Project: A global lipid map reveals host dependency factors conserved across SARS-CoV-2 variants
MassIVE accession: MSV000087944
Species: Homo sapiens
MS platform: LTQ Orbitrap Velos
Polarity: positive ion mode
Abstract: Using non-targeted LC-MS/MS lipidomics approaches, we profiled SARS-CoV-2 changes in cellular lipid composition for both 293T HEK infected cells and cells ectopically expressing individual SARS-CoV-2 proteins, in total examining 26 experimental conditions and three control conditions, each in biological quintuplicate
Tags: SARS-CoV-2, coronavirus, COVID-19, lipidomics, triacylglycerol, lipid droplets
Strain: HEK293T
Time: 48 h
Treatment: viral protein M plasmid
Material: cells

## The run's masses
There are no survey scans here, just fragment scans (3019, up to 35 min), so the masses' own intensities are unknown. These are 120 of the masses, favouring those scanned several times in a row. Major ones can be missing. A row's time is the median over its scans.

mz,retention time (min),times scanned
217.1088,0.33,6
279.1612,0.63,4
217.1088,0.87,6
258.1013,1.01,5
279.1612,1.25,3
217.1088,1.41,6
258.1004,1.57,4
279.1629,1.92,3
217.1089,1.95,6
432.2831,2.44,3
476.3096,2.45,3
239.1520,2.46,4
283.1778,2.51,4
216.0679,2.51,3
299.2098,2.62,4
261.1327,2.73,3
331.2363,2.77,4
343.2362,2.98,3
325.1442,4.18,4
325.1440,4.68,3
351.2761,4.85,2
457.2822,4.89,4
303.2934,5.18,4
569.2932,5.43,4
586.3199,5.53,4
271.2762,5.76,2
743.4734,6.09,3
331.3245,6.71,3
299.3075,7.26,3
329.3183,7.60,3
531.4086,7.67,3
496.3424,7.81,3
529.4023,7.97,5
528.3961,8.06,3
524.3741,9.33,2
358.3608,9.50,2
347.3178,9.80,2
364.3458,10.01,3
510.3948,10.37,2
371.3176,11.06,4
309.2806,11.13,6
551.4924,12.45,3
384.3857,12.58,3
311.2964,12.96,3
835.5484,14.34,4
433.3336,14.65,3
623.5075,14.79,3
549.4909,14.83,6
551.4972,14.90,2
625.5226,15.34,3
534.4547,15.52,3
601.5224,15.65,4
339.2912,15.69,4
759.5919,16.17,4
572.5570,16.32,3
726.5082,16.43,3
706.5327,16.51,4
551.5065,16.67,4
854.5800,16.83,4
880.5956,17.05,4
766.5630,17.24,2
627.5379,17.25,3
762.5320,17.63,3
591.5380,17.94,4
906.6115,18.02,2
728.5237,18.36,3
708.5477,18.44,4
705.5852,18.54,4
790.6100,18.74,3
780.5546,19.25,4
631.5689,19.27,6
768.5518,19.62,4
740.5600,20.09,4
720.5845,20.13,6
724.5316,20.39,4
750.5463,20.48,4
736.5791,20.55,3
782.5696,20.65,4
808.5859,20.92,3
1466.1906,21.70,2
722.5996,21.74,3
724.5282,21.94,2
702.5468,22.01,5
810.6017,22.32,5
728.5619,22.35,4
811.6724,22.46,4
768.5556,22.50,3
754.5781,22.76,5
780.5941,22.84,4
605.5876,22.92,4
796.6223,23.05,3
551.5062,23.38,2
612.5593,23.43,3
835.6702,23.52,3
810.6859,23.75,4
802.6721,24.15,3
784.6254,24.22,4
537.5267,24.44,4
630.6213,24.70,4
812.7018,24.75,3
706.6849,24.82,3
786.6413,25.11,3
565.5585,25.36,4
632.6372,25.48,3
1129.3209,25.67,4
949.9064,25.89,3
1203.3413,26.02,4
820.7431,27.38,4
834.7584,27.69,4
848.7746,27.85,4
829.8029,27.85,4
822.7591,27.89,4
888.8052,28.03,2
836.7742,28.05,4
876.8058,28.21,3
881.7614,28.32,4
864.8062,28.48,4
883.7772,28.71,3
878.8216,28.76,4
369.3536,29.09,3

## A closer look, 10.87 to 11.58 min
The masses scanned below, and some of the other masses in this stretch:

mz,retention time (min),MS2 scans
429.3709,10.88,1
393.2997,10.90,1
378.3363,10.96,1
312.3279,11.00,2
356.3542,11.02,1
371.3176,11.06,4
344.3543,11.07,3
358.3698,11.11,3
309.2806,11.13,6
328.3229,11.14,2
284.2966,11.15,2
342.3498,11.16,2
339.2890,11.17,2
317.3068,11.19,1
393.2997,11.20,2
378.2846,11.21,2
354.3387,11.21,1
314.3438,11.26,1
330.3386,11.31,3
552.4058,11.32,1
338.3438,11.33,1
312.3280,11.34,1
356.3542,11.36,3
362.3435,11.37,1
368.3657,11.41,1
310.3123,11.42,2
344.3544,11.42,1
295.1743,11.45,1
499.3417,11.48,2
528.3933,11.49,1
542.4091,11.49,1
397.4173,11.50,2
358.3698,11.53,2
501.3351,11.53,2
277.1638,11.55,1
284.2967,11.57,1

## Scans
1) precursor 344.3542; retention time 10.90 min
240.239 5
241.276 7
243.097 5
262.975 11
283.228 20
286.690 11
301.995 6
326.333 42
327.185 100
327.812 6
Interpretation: Ion formula probably C21H46NO2+. Some main peaks are unassigned, so the spectrum may be mixed.

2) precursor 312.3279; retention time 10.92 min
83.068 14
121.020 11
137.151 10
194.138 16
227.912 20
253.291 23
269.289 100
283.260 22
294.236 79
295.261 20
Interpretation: Ion formula probably C20H42NO+. This scan alone may not settle the call. Some main peaks are unassigned, so the spectrum may be mixed.

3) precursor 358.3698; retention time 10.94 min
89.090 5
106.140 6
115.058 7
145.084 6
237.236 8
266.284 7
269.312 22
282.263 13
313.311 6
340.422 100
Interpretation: Ion formula probably C22H48NO2+.

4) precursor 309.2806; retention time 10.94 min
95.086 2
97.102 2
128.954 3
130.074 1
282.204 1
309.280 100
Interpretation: Likely formula C20H36O2 ([M+H]+, ion C20H37O2+).

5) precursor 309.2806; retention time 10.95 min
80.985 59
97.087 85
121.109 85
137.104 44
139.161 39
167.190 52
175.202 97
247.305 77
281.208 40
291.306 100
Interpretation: Composition C20H37O2+; not identified further. This scan alone may not settle the call. Some main peaks are unassigned, so the spectrum may be mixed.

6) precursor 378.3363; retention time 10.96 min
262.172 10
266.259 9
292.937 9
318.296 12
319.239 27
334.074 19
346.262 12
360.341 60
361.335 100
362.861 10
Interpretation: Ion formula probably C22H45NNaO2+. This ion alone may not settle the call. Some main peaks are unassigned, so the spectrum may be mixed.

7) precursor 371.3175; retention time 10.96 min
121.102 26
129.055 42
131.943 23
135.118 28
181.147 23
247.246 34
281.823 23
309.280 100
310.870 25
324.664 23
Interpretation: Ion formula probably C22H43O4+.
Fragment ions:
- 309.280: C20H37O2+ (C2H6O2 lost)
- 135.118: C10H15+
- 129.055: C6H9O3+
- 121.102: C9H13+

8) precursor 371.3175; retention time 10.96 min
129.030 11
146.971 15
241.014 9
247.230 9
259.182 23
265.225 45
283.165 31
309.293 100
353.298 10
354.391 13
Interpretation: Ion formula probably C22H43O4+. This scan alone may not settle the call. Some main peaks are unassigned, so the spectrum may be mixed.

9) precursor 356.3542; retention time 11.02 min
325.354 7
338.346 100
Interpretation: Ion formula probably C22H46NO2+.

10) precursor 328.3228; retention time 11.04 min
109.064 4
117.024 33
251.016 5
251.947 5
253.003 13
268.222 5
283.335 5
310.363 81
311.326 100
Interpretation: Ion formula probably C20H42NO2+. Some main peaks are unassigned, so the spectrum may be mixed.

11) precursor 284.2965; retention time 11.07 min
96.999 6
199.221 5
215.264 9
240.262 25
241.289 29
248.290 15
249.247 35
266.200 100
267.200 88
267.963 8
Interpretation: Ion formula probably C18H38NO+. Some main peaks are unassigned, so the spectrum may be mixed.

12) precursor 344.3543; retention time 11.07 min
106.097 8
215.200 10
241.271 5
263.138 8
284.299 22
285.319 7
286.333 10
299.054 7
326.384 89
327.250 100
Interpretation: Ion formula probably C21H46NO2+. Some main peaks are unassigned, so the spectrum may be mixed.

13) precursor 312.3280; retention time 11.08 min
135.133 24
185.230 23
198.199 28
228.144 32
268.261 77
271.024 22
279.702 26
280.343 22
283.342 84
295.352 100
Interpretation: Ion formula probably C20H42NO+. This scan alone may not settle the call. Some main peaks are unassigned, so the spectrum may be mixed.

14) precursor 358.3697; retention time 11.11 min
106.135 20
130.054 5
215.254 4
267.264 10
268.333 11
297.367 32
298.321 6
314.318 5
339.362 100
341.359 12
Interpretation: Ion formula probably C22H48NO2+.

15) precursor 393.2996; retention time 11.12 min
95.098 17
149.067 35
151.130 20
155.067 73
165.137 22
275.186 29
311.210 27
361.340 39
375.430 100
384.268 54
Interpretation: Ion formula probably C22H42NaO4+. This ion alone may not settle the call. Some main peaks are unassigned, so the spectrum may be mixed.

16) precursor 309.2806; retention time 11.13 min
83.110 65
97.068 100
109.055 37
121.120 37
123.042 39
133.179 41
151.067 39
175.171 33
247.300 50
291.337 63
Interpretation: Ion formula probably C20H37O2+. Some main peaks are unassigned, so the spectrum may be mixed.

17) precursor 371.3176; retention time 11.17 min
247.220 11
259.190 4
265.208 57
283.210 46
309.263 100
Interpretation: Composition C22H43O4+; not identified further. This scan alone may not settle the call. Some main peaks are unassigned, so the spectrum may be mixed.

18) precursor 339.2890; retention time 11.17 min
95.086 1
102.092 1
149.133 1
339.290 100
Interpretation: Likely formula C19H40O3 ([M+Na]+, ion C19H40NaO3+). This ion alone may not settle the call.
Fragment ions:
- 339.290: C19H40NaO3+ (precursor)
- 149.133: C11H17+
- 95.086: C7H11+

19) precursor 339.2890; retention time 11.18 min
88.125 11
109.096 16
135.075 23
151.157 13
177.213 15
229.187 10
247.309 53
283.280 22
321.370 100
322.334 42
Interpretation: Ion formula probably C19H40NaO3+. This ion alone may not settle the call. Some main peaks are unassigned, so the spectrum may be mixed.

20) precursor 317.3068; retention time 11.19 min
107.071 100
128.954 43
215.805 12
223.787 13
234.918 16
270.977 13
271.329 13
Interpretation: Comes out with scan 18, and the two masses fit one molecule, C19H40O3, as [M+Na]+ there and [M+H]+ here. So this ion is probably C19H41O3+.

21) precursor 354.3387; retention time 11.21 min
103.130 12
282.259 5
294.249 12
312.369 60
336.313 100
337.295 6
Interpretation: Composition C22H44NO2+; not identified further. This scan alone may not settle the call. Some main peaks are unassigned, so the spectrum may be mixed.

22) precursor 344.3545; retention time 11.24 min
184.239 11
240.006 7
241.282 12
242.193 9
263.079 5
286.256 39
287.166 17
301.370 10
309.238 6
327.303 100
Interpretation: Composition C21H46NO2+; not identified further. This scan alone may not settle the call. Some main peaks are unassigned, so the spectrum may be mixed.

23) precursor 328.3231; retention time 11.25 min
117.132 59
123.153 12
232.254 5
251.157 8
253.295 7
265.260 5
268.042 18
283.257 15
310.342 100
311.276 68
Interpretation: Ion formula probably C20H42NO2+. Some main peaks are unassigned, so the spectrum may be mixed.

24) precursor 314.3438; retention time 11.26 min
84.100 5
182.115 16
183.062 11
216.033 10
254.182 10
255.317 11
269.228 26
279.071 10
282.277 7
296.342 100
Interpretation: Ion formula probably C20H44NO+. This scan alone may not settle the call. Some main peaks are unassigned, so the spectrum may be mixed.

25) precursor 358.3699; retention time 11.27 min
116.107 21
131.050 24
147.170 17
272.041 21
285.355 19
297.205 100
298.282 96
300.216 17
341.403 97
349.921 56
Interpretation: Ion formula probably C22H48NO2+.

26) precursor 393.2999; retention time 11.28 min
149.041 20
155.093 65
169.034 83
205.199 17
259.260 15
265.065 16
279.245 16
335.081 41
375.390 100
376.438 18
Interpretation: Ion formula probably C22H42NaO4+. This ion alone may not settle the call. Some main peaks are unassigned, so the spectrum may be mixed.

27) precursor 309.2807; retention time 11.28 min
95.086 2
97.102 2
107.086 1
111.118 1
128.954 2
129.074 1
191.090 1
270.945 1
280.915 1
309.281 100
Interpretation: Likely formula C20H36O2 ([M+H]+, ion C20H37O2+).

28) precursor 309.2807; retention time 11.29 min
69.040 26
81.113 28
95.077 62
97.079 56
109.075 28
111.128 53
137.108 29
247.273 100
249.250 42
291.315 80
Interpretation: Ion formula probably C20H37O2+. This scan alone may not settle the call. Some main peaks are unassigned, so the spectrum may be mixed.

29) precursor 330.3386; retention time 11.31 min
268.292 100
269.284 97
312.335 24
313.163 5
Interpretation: Composition C20H44NO2+; not identified further. This scan alone may not settle the call. Some main peaks are unassigned, so the spectrum may be mixed.

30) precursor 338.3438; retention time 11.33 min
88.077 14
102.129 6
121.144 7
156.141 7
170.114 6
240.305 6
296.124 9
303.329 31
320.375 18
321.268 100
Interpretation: Ion formula probably C22H44NO+. This scan alone may not settle the call. Some main peaks are unassigned, so the spectrum may be mixed.

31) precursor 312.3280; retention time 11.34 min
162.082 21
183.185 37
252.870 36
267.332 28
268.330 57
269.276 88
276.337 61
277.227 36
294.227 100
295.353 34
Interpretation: Composition C20H42NO+; not identified further. This scan alone may not settle the call. Some main peaks are unassigned, so the spectrum may be mixed.

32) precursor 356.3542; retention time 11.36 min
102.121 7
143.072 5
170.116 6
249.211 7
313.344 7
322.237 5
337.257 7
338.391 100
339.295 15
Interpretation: Composition C22H46NO2+; not identified further. Some main peaks are unassigned, so the spectrum may be mixed.

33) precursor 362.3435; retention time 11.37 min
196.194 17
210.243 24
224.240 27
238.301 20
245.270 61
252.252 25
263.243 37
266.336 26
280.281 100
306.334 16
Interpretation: Ion formula probably C24H44NO+. Some main peaks are unassigned, so the spectrum may be mixed.

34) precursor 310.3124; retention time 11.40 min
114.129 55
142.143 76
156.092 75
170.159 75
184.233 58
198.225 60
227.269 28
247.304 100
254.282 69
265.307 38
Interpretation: Composition C20H40NO+; not identified further. This scan alone may not settle the call. Some main peaks are unassigned, so the spectrum may be mixed.

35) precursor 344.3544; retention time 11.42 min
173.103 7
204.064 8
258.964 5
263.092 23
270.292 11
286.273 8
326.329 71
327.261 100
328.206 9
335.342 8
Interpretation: Ion formula probably C21H46NO2+. This scan alone may not settle the call. Some main peaks are unassigned, so the spectrum may be mixed.

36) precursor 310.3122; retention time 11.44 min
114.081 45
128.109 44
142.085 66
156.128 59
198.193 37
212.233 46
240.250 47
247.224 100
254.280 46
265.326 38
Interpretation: Ion formula probably C20H40NO+. This scan alone may not settle the call. Some main peaks are unassigned, so the spectrum may be mixed.

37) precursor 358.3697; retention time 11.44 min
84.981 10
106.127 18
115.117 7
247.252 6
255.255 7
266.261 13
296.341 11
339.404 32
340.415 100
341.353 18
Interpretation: Ion formula probably C22H48NO2+.

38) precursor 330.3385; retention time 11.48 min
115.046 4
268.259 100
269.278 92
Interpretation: Ion formula probably C20H44NO2+. Some main peaks are unassigned, so the spectrum may be mixed.

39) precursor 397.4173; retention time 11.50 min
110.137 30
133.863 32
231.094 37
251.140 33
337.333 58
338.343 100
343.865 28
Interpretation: Ion formula probably C25H53N2O+.

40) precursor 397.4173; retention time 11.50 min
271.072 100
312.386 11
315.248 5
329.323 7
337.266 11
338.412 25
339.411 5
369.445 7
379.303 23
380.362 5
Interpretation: Ion formula probably C25H53N2O+. This scan alone may not settle the call. Some main peaks are unassigned, so the spectrum may be mixed.

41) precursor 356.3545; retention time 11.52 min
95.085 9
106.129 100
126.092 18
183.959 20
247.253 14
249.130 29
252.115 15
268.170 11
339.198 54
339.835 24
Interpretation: Ion formula probably C22H46NO2+. Some main peaks are unassigned, so the spectrum may be mixed.

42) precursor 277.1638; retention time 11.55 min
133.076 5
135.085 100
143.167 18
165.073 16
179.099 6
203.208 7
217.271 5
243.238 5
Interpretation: Ion formula probably C17H25OS+. This ion alone may not settle the call.
Fragment ions:
- 135.085: C6H15OS+

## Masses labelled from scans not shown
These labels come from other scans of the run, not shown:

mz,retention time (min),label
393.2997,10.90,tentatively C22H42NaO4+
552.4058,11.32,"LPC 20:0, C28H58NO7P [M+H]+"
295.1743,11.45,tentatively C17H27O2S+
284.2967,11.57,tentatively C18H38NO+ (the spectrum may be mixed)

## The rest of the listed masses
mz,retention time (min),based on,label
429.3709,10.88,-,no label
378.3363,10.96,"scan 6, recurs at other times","tentatively C22H45NNaO2+ (the spectrum may be mixed) (perhaps background, or a peak's tail)"
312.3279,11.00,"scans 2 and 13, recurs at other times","tentatively C20H42NO+ (the spectrum may be mixed) (perhaps background, or a peak's tail)"
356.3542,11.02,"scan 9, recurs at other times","tentatively C22H46NO2+ (perhaps background, or a peak's tail)"
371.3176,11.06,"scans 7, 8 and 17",tentatively C22H43O4+
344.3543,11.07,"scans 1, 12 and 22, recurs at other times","tentatively C21H46NO2+ (the spectrum may be mixed) (perhaps background, or a peak's tail)"
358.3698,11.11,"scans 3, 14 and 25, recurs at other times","tentatively C22H48NO2+ (perhaps background, or a peak's tail)"
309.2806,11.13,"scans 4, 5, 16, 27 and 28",probably C20H36O2 [M+H]+
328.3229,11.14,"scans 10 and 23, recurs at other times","tentatively C20H42NO2+ (the spectrum may be mixed) (perhaps background, or a peak's tail)"
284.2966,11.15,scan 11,tentatively C18H38NO+ (the spectrum may be mixed)
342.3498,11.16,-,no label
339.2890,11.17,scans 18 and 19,probably C19H40O3 [M+Na]+
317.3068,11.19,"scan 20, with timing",probably [M+H]+ of the molecule that gives 339.2890 (C19H40O3)
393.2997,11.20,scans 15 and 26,tentatively C22H42NaO4+ (the spectrum may be mixed)
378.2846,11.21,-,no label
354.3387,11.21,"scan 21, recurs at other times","probably C22H44NO2+ (the spectrum may be mixed) (perhaps background, or a peak's tail)"
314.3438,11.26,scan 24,tentatively C20H44NO+ (the spectrum may be mixed)
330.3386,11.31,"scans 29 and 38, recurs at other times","probably C20H44NO2+ (the spectrum may be mixed) (perhaps background, or a peak's tail)"
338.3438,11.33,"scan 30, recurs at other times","tentatively C22H44NO+ (the spectrum may be mixed) (perhaps background, or a peak's tail)"
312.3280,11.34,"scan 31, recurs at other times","probably C20H42NO+ (the spectrum may be mixed) (perhaps background, or a peak's tail)"
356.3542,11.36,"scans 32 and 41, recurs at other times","probably C22H46NO2+ (the spectrum may be mixed) (perhaps background, or a peak's tail)"
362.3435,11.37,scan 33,tentatively C24H44NO+ (the spectrum may be mixed)
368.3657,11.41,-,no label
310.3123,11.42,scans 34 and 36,probably C20H40NO+ (the spectrum may be mixed)
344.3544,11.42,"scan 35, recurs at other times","tentatively C21H46NO2+ (the spectrum may be mixed) (perhaps background, or a peak's tail)"
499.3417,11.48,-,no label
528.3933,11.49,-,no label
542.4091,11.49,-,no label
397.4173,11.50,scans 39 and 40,tentatively C25H53N2O+
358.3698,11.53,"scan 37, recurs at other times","tentatively C22H48NO2+ (perhaps background, or a peak's tail)"
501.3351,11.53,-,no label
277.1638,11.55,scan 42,tentatively C17H25OS+

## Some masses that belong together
- At 11.17 min, 2 masses probably come from one molecule, C19H40O3: 339.2890 [M+Na]+ and 317.3068 [M+H]+.